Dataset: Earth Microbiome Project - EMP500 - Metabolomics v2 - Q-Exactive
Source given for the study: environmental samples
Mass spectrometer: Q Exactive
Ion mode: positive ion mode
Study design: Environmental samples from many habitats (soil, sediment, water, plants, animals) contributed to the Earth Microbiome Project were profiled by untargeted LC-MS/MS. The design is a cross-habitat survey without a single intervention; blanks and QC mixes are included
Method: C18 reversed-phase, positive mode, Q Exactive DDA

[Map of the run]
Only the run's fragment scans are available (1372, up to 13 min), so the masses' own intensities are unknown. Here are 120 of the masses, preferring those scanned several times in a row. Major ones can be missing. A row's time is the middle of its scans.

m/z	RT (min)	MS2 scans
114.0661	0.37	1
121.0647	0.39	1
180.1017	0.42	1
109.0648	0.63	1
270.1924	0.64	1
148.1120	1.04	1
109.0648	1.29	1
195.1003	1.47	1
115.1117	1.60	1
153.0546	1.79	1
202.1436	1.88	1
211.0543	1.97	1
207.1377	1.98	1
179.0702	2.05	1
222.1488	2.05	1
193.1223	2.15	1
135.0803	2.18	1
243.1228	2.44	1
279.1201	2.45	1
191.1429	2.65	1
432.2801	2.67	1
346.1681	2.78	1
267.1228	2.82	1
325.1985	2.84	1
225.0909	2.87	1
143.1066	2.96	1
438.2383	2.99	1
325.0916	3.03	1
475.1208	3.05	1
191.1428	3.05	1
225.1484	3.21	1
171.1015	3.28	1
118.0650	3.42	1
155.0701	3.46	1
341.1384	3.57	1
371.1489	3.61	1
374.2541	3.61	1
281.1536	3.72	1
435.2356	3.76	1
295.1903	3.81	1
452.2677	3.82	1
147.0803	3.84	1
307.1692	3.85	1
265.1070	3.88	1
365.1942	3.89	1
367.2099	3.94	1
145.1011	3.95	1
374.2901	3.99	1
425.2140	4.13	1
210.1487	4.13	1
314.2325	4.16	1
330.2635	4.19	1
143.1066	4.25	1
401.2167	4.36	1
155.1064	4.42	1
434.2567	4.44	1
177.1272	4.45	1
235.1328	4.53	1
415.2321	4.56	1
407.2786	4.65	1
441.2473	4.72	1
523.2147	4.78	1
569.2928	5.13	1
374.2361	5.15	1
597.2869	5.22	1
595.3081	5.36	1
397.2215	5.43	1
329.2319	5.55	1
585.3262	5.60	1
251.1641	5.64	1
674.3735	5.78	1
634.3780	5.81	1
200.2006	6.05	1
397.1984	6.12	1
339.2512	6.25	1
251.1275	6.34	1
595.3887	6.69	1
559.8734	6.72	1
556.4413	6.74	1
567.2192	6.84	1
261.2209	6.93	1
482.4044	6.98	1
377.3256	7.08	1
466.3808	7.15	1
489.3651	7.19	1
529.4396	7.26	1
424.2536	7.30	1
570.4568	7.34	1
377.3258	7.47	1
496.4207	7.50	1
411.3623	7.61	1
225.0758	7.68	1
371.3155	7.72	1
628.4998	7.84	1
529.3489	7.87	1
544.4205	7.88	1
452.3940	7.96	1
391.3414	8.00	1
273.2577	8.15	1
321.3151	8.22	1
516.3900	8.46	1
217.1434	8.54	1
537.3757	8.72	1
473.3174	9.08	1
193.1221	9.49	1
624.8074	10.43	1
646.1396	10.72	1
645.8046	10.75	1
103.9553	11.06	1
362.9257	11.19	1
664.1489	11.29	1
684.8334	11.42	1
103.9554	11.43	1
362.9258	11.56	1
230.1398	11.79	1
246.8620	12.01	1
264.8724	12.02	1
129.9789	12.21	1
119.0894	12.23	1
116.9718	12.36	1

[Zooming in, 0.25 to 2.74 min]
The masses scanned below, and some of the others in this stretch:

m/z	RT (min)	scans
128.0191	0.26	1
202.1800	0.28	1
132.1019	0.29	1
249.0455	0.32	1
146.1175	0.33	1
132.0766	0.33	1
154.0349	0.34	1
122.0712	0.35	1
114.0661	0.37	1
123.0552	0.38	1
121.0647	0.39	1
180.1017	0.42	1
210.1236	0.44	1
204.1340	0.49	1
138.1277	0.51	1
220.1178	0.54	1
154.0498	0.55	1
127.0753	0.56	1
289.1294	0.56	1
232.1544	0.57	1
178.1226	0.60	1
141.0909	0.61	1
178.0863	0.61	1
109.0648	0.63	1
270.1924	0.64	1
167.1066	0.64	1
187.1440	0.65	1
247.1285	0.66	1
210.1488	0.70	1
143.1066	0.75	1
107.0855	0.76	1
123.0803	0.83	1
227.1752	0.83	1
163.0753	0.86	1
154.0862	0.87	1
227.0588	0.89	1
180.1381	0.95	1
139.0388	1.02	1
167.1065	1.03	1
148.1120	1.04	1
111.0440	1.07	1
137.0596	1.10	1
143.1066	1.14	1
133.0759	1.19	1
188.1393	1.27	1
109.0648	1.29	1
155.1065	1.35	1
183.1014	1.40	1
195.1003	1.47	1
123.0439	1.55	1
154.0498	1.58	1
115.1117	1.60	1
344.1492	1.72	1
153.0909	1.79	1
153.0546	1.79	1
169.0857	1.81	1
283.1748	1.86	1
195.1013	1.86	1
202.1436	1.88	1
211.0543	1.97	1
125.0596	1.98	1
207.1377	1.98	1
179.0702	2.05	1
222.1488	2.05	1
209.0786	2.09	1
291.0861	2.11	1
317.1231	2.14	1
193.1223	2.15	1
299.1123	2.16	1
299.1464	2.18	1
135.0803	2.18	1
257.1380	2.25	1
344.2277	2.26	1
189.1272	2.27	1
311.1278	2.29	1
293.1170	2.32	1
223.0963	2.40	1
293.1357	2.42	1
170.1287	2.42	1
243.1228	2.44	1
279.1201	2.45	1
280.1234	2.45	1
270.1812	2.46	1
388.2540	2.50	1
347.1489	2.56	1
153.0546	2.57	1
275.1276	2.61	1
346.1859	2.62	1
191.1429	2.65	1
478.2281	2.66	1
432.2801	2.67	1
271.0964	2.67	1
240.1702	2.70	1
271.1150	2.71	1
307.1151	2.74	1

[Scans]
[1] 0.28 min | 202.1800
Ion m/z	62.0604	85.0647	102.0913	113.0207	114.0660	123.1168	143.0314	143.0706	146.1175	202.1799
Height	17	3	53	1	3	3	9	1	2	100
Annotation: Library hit: 4-Hydroxy-1-(2-hydroxyethyl)-2,2,6,6-tetramethylpiperidine; C11H23NO2; [M+H]+; CC1(C)CC(O)CC(C)(C)N1CCO. Regioisomers cannot be ruled out by MS2.
Peaks: m/z 62.0604 C2H8NO+ (loss of C9H16O) | m/z 85.0647 C5H9O+ (loss of C6H15NO) | m/z 102.0913 C5H12NO+ (loss of C6H12O) | m/z 123.1168 C9H15+ | m/z 146.1175 C7H16NO2+ (loss of C4H8) | m/z 202.1799 C11H24NO2+ (precursor)

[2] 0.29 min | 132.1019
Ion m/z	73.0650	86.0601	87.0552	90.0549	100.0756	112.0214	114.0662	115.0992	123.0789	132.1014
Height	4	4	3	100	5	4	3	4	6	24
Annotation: Ion formula C6H14NO2+; adduct and structure open. Estimated probability 1.00.
Peaks: m/z 86.0601 C4H8NO+ (loss of C2H6O) | m/z 90.0549 C3H8NO2+ (loss of C3H6) | m/z 100.0756 C5H10NO+ (loss of CH4O) | m/z 132.1014 C6H14NO2+ (precursor)

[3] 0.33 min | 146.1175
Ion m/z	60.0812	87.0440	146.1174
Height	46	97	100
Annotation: Ion formula C7H16NO2+; adduct and structure open. Estimated probability 1.00.
Possible structures for C7H16NO2 [M]+ (probability): Deoxycarnitine, C[N+](C)(C)CCCC(=O)O, p=0.41 | Acetylcholine, CC(=O)OCC[N+](C)(C)C, p=0.32 | none of these, p=0.27
Peaks: m/z 60.0812 C3H10N+ (loss of C4H6O2) | m/z 87.0440 C4H7O2+ (loss of C3H9N) | m/z 146.1174 C7H16NO2+ (precursor)

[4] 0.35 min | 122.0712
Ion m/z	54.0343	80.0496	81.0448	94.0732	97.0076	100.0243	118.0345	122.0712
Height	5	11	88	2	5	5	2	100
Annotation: Ion formula C6H8N3+; adduct and structure open. Estimated probability 1.00.
Peaks: m/z 54.0343 C3H4N+ (loss of C3H4N2) | m/z 80.0496 C5H6N+ (loss of CH2N2) | m/z 81.0448 C4H5N2+ (loss of C2H3N) | m/z 122.0712 C6H8N3+ (precursor)

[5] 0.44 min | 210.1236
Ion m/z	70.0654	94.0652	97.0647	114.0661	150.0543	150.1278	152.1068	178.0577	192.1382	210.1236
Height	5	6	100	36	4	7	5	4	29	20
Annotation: Ion C10H16N3O2+, likely [M+H]+ of C10H15N3O2; structure open. Estimated probability 0.74.
Peaks: m/z 70.0654 C4H8N+ (loss of C6H8N2O2) | m/z 94.0652 C6H8N+ (loss of C4H8N2O2) | m/z 97.0647 C6H9O+ (loss of C4H7N3O) | m/z 114.0661 C4H8N3O+ (loss of C6H8O) | m/z 152.1068 C9H14NO+ (loss of CH2N2O) | m/z 210.1236 C10H16N3O2+ (precursor)

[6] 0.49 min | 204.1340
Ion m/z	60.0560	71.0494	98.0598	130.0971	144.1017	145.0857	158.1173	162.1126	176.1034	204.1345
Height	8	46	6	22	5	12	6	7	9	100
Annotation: Ion C8H18N3O3+, likely [M+H]+ of C8H17N3O3; structure open. Estimated probability 0.97.
Possible structures for C8H17N3O3 [M+H]+ (probability): CCOC(=O)C(O)CCCNC(=N)N (in silico), p=0.19 | none of these, p=0.81
Peaks: m/z 71.0494 C4H7O+ (loss of C4H11N3O2) | m/z 98.0598 C5H8NO+ (loss of C3H10N2O2) | m/z 130.0971 C5H12N3O+ (loss of C3H6O2) | m/z 144.1017 C7H14NO2+ (loss of CH4N2O) | m/z 145.0857 C7H13O3+ (loss of CH5N3) | m/z 162.1126 C7H16NO3+ (loss of CH2N2) | m/z 176.1034 C6H14N3O3+ (loss of C2H4) | m/z 204.1345 C8H18N3O3+ (precursor)

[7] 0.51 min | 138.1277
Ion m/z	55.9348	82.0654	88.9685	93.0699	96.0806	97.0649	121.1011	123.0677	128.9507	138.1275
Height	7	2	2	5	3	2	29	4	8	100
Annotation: Ion formula C9H16N+; adduct and structure open. Estimated probability 0.99.
Peaks: m/z 82.0654 C5H8N+ (loss of C4H8) | m/z 93.0699 C7H9+ (loss of C2H7N) | m/z 96.0806 C6H10N+ (loss of C3H6) | m/z 121.1011 C9H13+ (loss of NH3) | m/z 138.1275 C9H16N+ (precursor)

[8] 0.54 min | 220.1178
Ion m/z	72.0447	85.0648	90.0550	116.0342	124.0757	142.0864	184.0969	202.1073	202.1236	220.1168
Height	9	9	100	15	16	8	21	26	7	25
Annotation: pantothenic acid, C9H17NO5, [M+H]+, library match (level 2). SMILES CC(C)(CO)C(O)C(=O)NCCC(=O)O. (Organic oxygen compounds > Organooxygen compounds).
Peaks: m/z 72.0447 C3H6NO+ (loss of C6H12O4) | m/z 85.0648 C5H9O+ (loss of C4H9NO4) | m/z 90.0550 C3H8NO2+ (loss of C6H10O3) | m/z 116.0342 C4H6NO3+ (piece *C(=O)NCCC(=O)O) | m/z 124.0757 C7H10NO+ | m/z 142.0864 C7H12NO2+ (loss of C2H6O3) | m/z 184.0969 C9H14NO3+ (loss of 2 H2O) | m/z 202.1073 C9H16NO4+ (loss of H2O) | m/z 220.1168 C9H18NO5+ (precursor)

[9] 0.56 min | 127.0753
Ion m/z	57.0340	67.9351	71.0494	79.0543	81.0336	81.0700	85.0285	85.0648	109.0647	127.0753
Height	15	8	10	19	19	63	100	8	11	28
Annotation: Ion C7H11O2+, likely [M+H]+ of C7H10O2; structure open. Estimated probability 0.77.
Possible structures for C7H10O2 [M+H]+ (probability): 2-oxohept-3-enal, CCCC=CC(=O)C=O, p=0.08 | 5-propylfuran-3-one, CCCC1=CC(=O)CO1, p=0.06 | 2-propylbut-2-enedial, CCCC(C=O)=CC=O, p=0.04 | 4-oxohept-2-enal, CCCC(=O)C=CC=O, p=0.04 | none of these, p=0.78
Peaks: m/z 57.0340 C3H5O+ (loss of C4H6O) | m/z 71.0494 C4H7O+ (loss of C3H4O) | m/z 79.0543 C6H7+ (loss of CH4O2) | m/z 81.0336 C5H5O+ (loss of C2H6O) | m/z 81.0700 C6H9+ (loss of CH2O2) | m/z 85.0285 C4H5O2+ (loss of C3H6) | m/z 85.0648 C5H9O+ (loss of C2H2O) | m/z 109.0647 C7H9O+ (loss of H2O) | m/z 127.0753 C7H11O2+ (precursor)

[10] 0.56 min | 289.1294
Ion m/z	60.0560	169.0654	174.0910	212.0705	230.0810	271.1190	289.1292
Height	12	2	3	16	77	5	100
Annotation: Best ion formula, uncertain: C14H17N4O3+. Estimated probability 0.63.
Peaks: m/z 212.0705 C13H10NO2+ (loss of CH7N3O) | m/z 230.0810 C13H12NO3+ (loss of CH5N3) | m/z 271.1190 C14H15N4O2+ (loss of H2O) | m/z 289.1292 C14H17N4O3+ (precursor)

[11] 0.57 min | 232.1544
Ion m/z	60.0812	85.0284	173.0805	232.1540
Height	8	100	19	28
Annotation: Ion formula C11H22NO4+; adduct and structure open. Estimated probability 1.00. Likely class: Fatty Acyls.
Peaks: m/z 60.0812 C3H10N+ (loss of C8H12O4) | m/z 85.0284 C4H5O2+ (loss of C7H17NO2) | m/z 173.0805 C8H13O4+ (loss of C3H9N) | m/z 232.1540 C11H22NO4+ (precursor)

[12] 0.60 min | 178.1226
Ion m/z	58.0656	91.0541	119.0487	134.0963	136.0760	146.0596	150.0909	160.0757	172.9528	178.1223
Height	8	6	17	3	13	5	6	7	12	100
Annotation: Ion C11H16NO+, likely [M+H]+ of C11H15NO; structure open. Estimated probability 0.98.
Peaks: m/z 58.0656 C3H8N+ (loss of C8H8O) | m/z 91.0541 C7H7+ (loss of C4H9NO) | m/z 119.0487 C8H7O+ (loss of C3H9N) | m/z 134.0963 C9H12N+ (loss of C2H4O) | m/z 136.0760 C8H10NO+ (loss of C3H6) | m/z 150.0909 C9H12NO+ (loss of C2H4) | m/z 178.1223 C11H16NO+ (precursor)

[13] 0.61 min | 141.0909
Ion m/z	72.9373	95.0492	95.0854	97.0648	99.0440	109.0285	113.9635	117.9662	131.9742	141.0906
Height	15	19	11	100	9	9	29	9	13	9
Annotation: Ion formula C8H13O2+; adduct and structure open. Estimated probability 0.99.
Peaks: m/z 95.0492 C6H7O+ (loss of C2H6O) | m/z 95.0854 C7H11+ (loss of CH2O2) | m/z 97.0648 C6H9O+ (loss of C2H4O) | m/z 99.0440 C5H7O2+ (loss of C3H6) | m/z 141.0906 C8H13O2+ (precursor)

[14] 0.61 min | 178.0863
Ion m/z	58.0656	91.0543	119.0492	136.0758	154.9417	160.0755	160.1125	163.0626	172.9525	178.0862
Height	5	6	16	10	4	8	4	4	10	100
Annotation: Ion formula C10H12NO2+; adduct and structure open. Estimated probability 1.00.
Peaks: m/z 58.0656 C3H8N+ (loss of C7H4O2) | m/z 91.0543 C7H7+ (loss of C3H5NO2) | m/z 119.0492 C8H7O+ (loss of C2H5NO) | m/z 136.0758 C8H10NO+ (loss of C2H2O) | m/z 160.0755 C10H10NO+ (loss of H2O) | m/z 163.0626 C9H9NO2+• | m/z 178.0862 C10H12NO2+ (precursor)

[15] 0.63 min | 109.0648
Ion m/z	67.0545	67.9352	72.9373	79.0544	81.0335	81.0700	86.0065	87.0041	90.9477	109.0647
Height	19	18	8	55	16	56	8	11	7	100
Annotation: Comes out with scan 9, and together they fit one molecule, C7H10O2, as [M+H]+ there and [M+H-H2O]+ here. That would make the ion C7H9O+.
Peaks: m/z 67.0545 C5H7+ (loss of C2H2O) | m/z 79.0544 C6H7+ (loss of CH2O) | m/z 81.0335 C5H5O+ (loss of C2H4) | m/z 81.0700 C6H9+ (loss of CO) | m/z 109.0647 C7H9O+ (precursor)

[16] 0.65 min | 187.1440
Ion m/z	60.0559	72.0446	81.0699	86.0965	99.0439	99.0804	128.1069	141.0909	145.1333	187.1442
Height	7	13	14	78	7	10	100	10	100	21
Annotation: [M+H]+ of C9H18N2O2: N-(5-acetamidopentyl)acetamide, CC(=O)NCCCCCNC(C)=O. Estimated probability 0.98. Likely class: Carboxylic acids and derivatives.
Possible structures for C9H18N2O2 [M+H]+ (probability): N-(5-acetamidopentyl)acetamide, CC(=O)NCCCCCNC(C)=O, p=0.98 | none of these, p=0.02
Peaks: m/z 72.0446 C3H6NO+ (loss of C6H13NO) | m/z 81.0699 C6H9+ (loss of C3H10N2O2) | m/z 86.0965 C5H12N+ (loss of C4H7NO2) | m/z 99.0439 C5H7O2+ (loss of C4H12N2) | m/z 99.0804 C6H11O+ (loss of C3H8N2O) | m/z 128.1069 C7H14NO+ (piece *CCCCCNC(C)=O) | m/z 141.0909 C8H13O2+ (loss of CH6N2) | m/z 145.1333 C7H17N2O+ (loss of C2H2O) | m/z 187.1442 C9H19N2O2+ (precursor)

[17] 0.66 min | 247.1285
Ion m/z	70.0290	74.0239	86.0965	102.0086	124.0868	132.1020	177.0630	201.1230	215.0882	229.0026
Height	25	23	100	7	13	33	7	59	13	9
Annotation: Ion C10H19N2O5+, likely [M+H]+ of C10H18N2O5; structure open. Estimated probability 0.96.
Possible structures for C10H18N2O5 [M+H]+ (probability): beta-Aspartylleucine, CC(C)CC(NC(=O)CC(N)C(=O)O)C(=O)O, p=0.43 | Asp-Ile, CCC(C)C(NC(=O)C(N)CC(=O)O)C(=O)O, p=0.03 | none of these, p=0.54
Peaks: m/z 70.0290 C3H4NO+ (loss of C7H15NO4) | m/z 74.0239 C2H4NO2+ (loss of C8H15NO3) | m/z 86.0965 C5H12N+ (loss of C5H7NO5) | m/z 132.1020 C6H14NO2+ (loss of C4H5NO3) | m/z 201.1230 C9H17N2O3+ (loss of CH2O2)

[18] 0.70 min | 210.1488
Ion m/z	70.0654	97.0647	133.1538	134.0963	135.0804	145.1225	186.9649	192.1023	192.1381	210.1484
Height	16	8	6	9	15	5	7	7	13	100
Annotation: Ion formula C12H20NO2+; adduct and structure open. Estimated probability 0.97.
Peaks: m/z 70.0654 C4H8N+ (loss of C8H12O2) | m/z 97.0647 C6H9O+ (loss of C6H11NO) | m/z 134.0963 C9H12N+ (loss of C3H8O2) | m/z 135.0804 C9H11O+ (loss of C3H9NO) | m/z 145.1225 C8H17O2+ (loss of C4H3N) | m/z 192.1381 C12H18NO+ (loss of H2O) | m/z 210.1484 C12H20NO2+ (precursor)

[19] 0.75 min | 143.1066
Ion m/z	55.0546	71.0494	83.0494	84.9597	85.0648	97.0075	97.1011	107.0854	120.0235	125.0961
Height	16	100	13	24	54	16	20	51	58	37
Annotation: Ion C8H15O2+, likely [M+H]+ of C8H14O2; structure open. Estimated probability 0.87.
Peaks: m/z 55.0546 C4H7+ (loss of C4H8O2) | m/z 71.0494 C4H7O+ (loss of C4H8O) | m/z 83.0494 C5H7O+ (loss of C3H8O) | m/z 85.0648 C5H9O+ (loss of C3H6O) | m/z 97.1011 C7H13+ (loss of CH2O2) | m/z 107.0854 C8H11+ (loss of 2 H2O) | m/z 125.0961 C8H13O+ (loss of H2O)

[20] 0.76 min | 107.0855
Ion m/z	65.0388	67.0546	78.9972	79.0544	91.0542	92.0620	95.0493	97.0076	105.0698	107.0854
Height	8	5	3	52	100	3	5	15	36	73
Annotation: Ion formula C8H11+; adduct and structure open. Estimated probability 1.00.
Peaks: m/z 65.0388 C5H5+ (loss of C3H6) | m/z 67.0546 C5H7+ (loss of C3H4) | m/z 79.0544 C6H7+ (loss of C2H4) | m/z 91.0542 C7H7+ (loss of CH4) | m/z 107.0854 C8H11+ (precursor)

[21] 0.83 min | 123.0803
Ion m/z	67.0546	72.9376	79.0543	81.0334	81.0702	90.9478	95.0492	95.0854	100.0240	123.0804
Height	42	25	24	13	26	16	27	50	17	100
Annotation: Ion formula C8H11O+; adduct and structure open. Estimated probability 1.00.
Peaks: m/z 67.0546 C5H7+ (loss of C3H4O) | m/z 79.0543 C6H7+ (loss of C2H4O) | m/z 81.0334 C5H5O+ (loss of C3H6) | m/z 81.0702 C6H9+ (loss of C2H2O) | m/z 95.0492 C6H7O+ (loss of C2H4) | m/z 95.0854 C7H11+ (loss of CO) | m/z 123.0804 C8H11O+ (precursor)

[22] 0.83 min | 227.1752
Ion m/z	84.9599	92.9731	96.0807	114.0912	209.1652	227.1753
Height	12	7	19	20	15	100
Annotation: Ion formula C12H23N2O2+; adduct and structure open. Estimated probability 0.98.
Peaks: m/z 96.0807 C6H10N+ (loss of C6H13NO2) | m/z 114.0912 C6H12NO+ (loss of C6H11NO) | m/z 209.1652 C12H21N2O+ (loss of H2O) | m/z 227.1753 C12H23N2O2+ (precursor)

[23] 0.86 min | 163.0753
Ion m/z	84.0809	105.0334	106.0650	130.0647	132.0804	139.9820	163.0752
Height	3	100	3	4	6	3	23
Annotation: Ion C10H11O2+, likely [M+H]+ of C10H10O2; structure open. Estimated probability 0.97.
Peaks: m/z 105.0334 C7H5O+ (loss of C3H6O) | m/z 163.0752 C10H11O2+ (precursor)

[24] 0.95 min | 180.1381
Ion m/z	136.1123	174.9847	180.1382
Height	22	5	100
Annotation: Ion formula C11H18NO+; adduct and structure open. Estimated probability 0.99.
Peaks: m/z 136.1123 C9H14N+ (loss of C2H4O) | m/z 180.1382 C11H18NO+ (precursor)

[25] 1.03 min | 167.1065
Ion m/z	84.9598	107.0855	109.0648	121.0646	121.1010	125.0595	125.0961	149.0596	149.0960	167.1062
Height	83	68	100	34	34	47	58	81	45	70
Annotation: Ion formula C10H15O2+; adduct and structure open. Estimated probability 1.00.
Peaks: m/z 107.0855 C8H11+ (loss of C2H4O2) | m/z 109.0648 C7H9O+ (loss of C3H6O) | m/z 121.0646 C8H9O+ (loss of C2H6O) | m/z 121.1010 C9H13+ (loss of CH2O2) | m/z 125.0595 C7H9O2+ (loss of C3H6) | m/z 125.0961 C8H13O+ (loss of C2H2O) | m/z 149.0960 C10H13O+ (loss of H2O) | m/z 167.1062 C10H15O2+ (precursor)

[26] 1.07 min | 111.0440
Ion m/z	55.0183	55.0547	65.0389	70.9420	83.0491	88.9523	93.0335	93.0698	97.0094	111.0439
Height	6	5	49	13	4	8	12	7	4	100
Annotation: Ion C6H7O2+, likely [M+H]+ of C6H6O2; structure open. Estimated probability 0.94.
Possible structures for C6H6O2 [M+H]+ (probability): Catechol, Oc1ccccc1O, p=0.21 | Resorcinol, Oc1cccc(O)c1, p=0.06 | 2-methylidenecyclopentane-1,3-dione, C=C1C(=O)CCC1=O, p=0.04 | 2-Cyclohexene-1,4-dione, O=C1C=CC(=O)CC1, p=0.03 | none of these, p=0.66
Peaks: m/z 55.0183 C3H3O+ (loss of C3H4O) | m/z 55.0547 C4H7+ (loss of C2O2) | m/z 65.0389 C5H5+ (loss of CH2O2) | m/z 83.0491 C5H7O+ (loss of CO) | m/z 93.0335 C6H5O+ (loss of H2O) | m/z 111.0439 C6H7O2+ (precursor)

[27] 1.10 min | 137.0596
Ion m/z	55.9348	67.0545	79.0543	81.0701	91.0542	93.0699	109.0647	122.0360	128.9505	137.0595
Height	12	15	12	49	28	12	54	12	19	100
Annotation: Ion formula C8H9O2+; adduct and structure open. Estimated probability 1.00.
Peaks: m/z 67.0545 C5H7+ (loss of C3H2O2) | m/z 79.0543 C6H7+ (loss of C2H2O2) | m/z 81.0701 C6H9+ (loss of C2O2) | m/z 91.0542 C7H7+ (loss of CH2O2) | m/z 93.0699 C7H9+ (loss of CO2) | m/z 109.0647 C7H9O+ (loss of CO) | m/z 122.0360 C7H6O2+• | m/z 137.0595 C8H9O2+ (precursor)

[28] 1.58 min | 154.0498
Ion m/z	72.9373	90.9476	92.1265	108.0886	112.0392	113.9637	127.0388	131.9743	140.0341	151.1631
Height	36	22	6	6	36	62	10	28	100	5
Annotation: Ion C7H8NO3+, likely [M+H]+ of C7H7NO3; structure open. Much of the strong signal is not assigned to this ion.

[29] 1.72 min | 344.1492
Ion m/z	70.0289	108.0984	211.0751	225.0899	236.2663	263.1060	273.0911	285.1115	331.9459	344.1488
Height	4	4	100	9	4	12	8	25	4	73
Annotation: Best ion formula, uncertain: C19H22NO5+. Estimated probability 0.84.
Peaks: m/z 70.0289 C3H4NO+ | m/z 211.0751 C14H11O2+ (loss of C5H11NO3) | m/z 225.0899 C15H13O2+ (loss of C4H9NO3) | m/z 263.1060 C18H15O2+ | m/z 273.0911 C19H13O2+ | m/z 285.1115 C17H17O4+ (loss of C2H5NO) | m/z 344.1488 C19H22NO5+ (precursor)

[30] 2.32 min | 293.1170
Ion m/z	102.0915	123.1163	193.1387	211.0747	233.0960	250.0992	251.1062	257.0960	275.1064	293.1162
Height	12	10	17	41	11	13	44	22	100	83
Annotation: Ion formula C19H17O3+; adduct and structure open. Estimated probability 1.00.
Peaks: m/z 211.0747 C14H11O2+ (loss of C5H6O) | m/z 233.0960 C17H13O+ (loss of C2H4O2) | m/z 250.0992 C17H14O2+• | m/z 251.1062 C17H15O2+ (loss of C2H2O) | m/z 257.0960 C19H13O+ (loss of 2 H2O) | m/z 275.1064 C19H15O2+ (loss of H2O) | m/z 293.1162 C19H17O3+ (precursor)

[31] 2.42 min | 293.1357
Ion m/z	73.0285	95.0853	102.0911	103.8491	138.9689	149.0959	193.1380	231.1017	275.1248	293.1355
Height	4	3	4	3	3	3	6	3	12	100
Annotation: Ion formula C14H22NaO5+; adduct and structure open. This ion alone may not settle the call. Estimated probability 0.98.
Peaks: m/z 73.0285 C3H5O2+ | m/z 95.0853 C7H11+ (loss of C7H11NaO5) | m/z 149.0959 C10H13O+ (loss of C4H9NaO4) | m/z 275.1248 C14H20NaO4+ (loss of H2O) | m/z 293.1355 C14H22NaO5+ (precursor)

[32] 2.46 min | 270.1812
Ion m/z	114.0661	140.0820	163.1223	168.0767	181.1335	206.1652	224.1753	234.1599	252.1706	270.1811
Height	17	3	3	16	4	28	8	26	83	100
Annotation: Ion C13H24N3O3+, likely [M+H]+ of C13H23N3O3; structure open. Estimated probability 0.97.
Peaks: m/z 114.0661 C4H8N3O+ (loss of C9H16O2) | m/z 168.0767 C7H10N3O2+ (loss of C6H14O) | m/z 181.1335 C10H17N2O+ (loss of C3H7NO2) | m/z 206.1652 C12H20N3+ (loss of CH2O2 + H2O) | m/z 224.1753 C12H22N3O+ (loss of CH2O2) | m/z 234.1599 C13H20N3O+ (loss of 2 H2O) | m/z 252.1706 C13H22N3O2+ (loss of H2O) | m/z 270.1811 C13H24N3O3+ (precursor)

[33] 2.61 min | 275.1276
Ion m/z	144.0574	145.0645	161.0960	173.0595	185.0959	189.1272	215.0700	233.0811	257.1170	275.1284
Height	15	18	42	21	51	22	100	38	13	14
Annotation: Ion formula C16H19O4+; adduct and structure open. Estimated probability 0.99.
Peaks: m/z 144.0574 C10H8O+• | m/z 145.0645 C10H9O+ (loss of C6H10O3) | m/z 161.0960 C11H13O+ (loss of C5H6O3) | m/z 173.0595 C11H9O2+ (loss of C5H10O2) | m/z 185.0959 C13H13O+ (loss of C3H6O3) | m/z 189.1272 C13H17O+ (loss of C3H2O3) | m/z 215.0700 C13H11O3+ (loss of C3H8O) | m/z 233.0811 C13H13O4+ (loss of C3H6) | m/z 257.1170 C16H17O3+ (loss of H2O) | m/z 275.1284 C16H19O4+ (precursor)

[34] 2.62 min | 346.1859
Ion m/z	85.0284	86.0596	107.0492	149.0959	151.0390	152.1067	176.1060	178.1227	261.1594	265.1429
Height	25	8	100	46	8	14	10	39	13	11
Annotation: Ion formula C16H28NO7+; adduct and structure open. Estimated probability 1.00.
Peaks: m/z 85.0284 C4H5O2+ | m/z 107.0492 C7H7O+ | m/z 149.0959 C10H13O+ (loss of C6H15NO6) | m/z 151.0390 C8H7O3+ | m/z 152.1067 C9H14NO+ (loss of C7H14O6) | m/z 176.1060 C11H14NO+ | m/z 178.1227 C11H16NO+ (loss of C5H12O6) | m/z 265.1429 C15H21O4+

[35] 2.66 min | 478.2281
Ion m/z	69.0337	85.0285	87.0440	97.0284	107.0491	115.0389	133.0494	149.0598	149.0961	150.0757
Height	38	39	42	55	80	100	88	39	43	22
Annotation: Ion formula C21H36NO11+; adduct and structure open. Estimated probability 1.00. Likely class: Fatty Acyls.
Peaks: m/z 69.0337 C4H5O+ | m/z 85.0285 C4H5O2+ | m/z 87.0440 C4H7O2+ | m/z 97.0284 C5H5O2+ | m/z 107.0491 C7H7O+ | m/z 115.0389 C5H7O3+ | m/z 133.0494 C5H9O4+ | m/z 149.0598 C9H9O2+ | m/z 149.0961 C10H13O+ | m/z 150.0757 C5H12NO4+

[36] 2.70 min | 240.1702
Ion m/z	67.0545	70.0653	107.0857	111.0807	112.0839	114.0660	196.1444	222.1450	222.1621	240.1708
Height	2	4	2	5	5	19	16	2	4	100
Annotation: Best ion formula, uncertain: C12H22N3O2+. Estimated probability 0.71.
Peaks: m/z 67.0545 C5H7+ (loss of C7H15N3O2) | m/z 70.0653 C4H8N+ (loss of C8H14N2O2) | m/z 107.0857 C8H11+ (loss of C4H11N3O2) | m/z 111.0807 C7H11O+ (loss of C5H11N3O) | m/z 114.0660 C4H8N3O+ (loss of C8H14O) | m/z 196.1444 C10H18N3O+ (loss of C2H4O) | m/z 240.1708 C12H22N3O2+ (precursor)

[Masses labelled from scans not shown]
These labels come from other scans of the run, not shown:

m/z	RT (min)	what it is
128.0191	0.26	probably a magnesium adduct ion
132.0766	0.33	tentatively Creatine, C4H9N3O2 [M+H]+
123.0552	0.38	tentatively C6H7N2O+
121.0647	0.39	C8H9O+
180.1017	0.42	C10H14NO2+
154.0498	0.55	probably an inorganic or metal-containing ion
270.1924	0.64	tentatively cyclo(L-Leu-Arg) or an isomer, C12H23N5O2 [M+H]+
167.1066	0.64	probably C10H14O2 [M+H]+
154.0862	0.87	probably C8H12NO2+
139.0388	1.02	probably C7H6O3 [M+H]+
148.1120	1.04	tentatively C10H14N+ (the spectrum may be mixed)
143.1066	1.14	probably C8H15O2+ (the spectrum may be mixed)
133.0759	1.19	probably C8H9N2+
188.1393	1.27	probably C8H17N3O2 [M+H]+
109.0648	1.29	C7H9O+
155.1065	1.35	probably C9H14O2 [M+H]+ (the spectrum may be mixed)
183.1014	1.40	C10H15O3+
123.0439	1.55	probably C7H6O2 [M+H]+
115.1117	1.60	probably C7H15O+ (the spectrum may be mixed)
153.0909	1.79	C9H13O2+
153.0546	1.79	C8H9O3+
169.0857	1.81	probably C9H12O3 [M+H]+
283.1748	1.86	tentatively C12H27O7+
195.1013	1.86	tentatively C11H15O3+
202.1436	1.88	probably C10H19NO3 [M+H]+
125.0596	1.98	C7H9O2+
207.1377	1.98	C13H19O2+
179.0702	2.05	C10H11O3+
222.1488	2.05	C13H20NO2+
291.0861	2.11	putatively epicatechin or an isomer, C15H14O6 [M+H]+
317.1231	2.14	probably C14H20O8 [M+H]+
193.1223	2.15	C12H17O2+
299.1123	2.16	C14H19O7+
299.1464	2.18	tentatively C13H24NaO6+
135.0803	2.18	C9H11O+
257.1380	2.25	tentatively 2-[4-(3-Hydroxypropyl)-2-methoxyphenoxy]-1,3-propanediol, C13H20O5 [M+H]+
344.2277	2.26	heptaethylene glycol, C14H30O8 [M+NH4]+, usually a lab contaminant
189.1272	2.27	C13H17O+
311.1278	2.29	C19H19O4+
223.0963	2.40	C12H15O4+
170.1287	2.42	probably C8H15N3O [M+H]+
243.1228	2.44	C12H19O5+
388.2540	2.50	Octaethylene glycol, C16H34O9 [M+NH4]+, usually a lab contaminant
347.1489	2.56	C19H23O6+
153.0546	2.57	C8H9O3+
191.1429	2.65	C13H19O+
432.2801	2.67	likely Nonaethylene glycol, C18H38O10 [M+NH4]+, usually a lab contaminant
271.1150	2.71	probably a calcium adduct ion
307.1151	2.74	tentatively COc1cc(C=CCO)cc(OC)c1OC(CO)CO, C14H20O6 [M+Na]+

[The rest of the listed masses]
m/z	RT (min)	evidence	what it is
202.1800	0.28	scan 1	putatively 4-Hydroxy-1-(2-hydroxyethyl)-2,2,6,6-tetramethylpiperidine, C11H23NO2 [M+H]+, usually a lab contaminant
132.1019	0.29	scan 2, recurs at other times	C6H14NO2+ (perhaps background, or a peak's tail)
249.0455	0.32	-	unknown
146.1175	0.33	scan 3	C7H16NO2+
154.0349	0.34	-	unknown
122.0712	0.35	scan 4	C6H8N3+
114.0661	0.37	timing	probably [M+H-H2O]+ of the molecule that gives 132.0766 (tentatively Creatine)
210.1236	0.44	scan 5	probably C10H15N3O2 [M+H]+
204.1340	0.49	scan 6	probably C8H17N3O3 [M+H]+
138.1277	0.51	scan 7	C9H16N+
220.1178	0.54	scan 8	putatively pantothenic acid, C9H17NO5 [M+H]+
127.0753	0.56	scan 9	probably C7H10O2 [M+H]+
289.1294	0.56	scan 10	tentatively C14H17N4O3+
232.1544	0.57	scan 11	C11H22NO4+
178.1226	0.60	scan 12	probably C11H15NO [M+H]+
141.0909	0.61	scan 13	C8H13O2+
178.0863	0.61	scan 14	C10H12NO2+
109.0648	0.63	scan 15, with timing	probably [M+H-H2O]+ of the molecule that gives 127.0753 (C7H10O2)
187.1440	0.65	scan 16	N-(5-acetamidopentyl)acetamide, C9H18N2O2 [M+H]+
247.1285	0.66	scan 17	probably C10H18N2O5 [M+H]+
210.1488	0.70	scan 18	C12H20NO2+
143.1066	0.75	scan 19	probably C8H14O2 [M+H]+
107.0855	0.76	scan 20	C8H11+
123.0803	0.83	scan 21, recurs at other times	C8H11O+ (perhaps background, or a peak's tail)
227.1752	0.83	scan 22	C12H23N2O2+
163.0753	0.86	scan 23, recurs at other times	probably C10H10O2 [M+H]+ (perhaps background, or a peak's tail)
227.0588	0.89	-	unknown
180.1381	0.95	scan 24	C11H18NO+
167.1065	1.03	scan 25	C10H15O2+
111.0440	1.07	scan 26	probably C6H6O2 [M+H]+
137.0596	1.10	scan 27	C8H9O2+
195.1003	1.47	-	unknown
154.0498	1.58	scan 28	probably C7H7NO3 [M+H]+ (the spectrum may be mixed)
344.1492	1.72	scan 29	tentatively C19H22NO5+
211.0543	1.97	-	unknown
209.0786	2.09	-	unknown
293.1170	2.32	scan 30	C19H17O3+
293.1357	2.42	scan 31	probably C14H22NaO5+
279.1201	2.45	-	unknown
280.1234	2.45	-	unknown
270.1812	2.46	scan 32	probably C13H23N3O3 [M+H]+
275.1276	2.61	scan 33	C16H19O4+
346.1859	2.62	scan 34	C16H28NO7+
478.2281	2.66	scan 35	C21H36NO11+
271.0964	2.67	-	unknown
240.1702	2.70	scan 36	tentatively C12H22N3O2+

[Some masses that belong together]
- At 0.33 min, 2 masses probably come from one molecule, tentatively Creatine (C4H9N3O2): 132.0766 [M+H]+ and 114.0661 [M+H-H2O]+.
- At 0.56 min, 2 masses probably come from one molecule, C7H10O2: 127.0753 [M+H]+ and 109.0648 [M+H-H2O]+.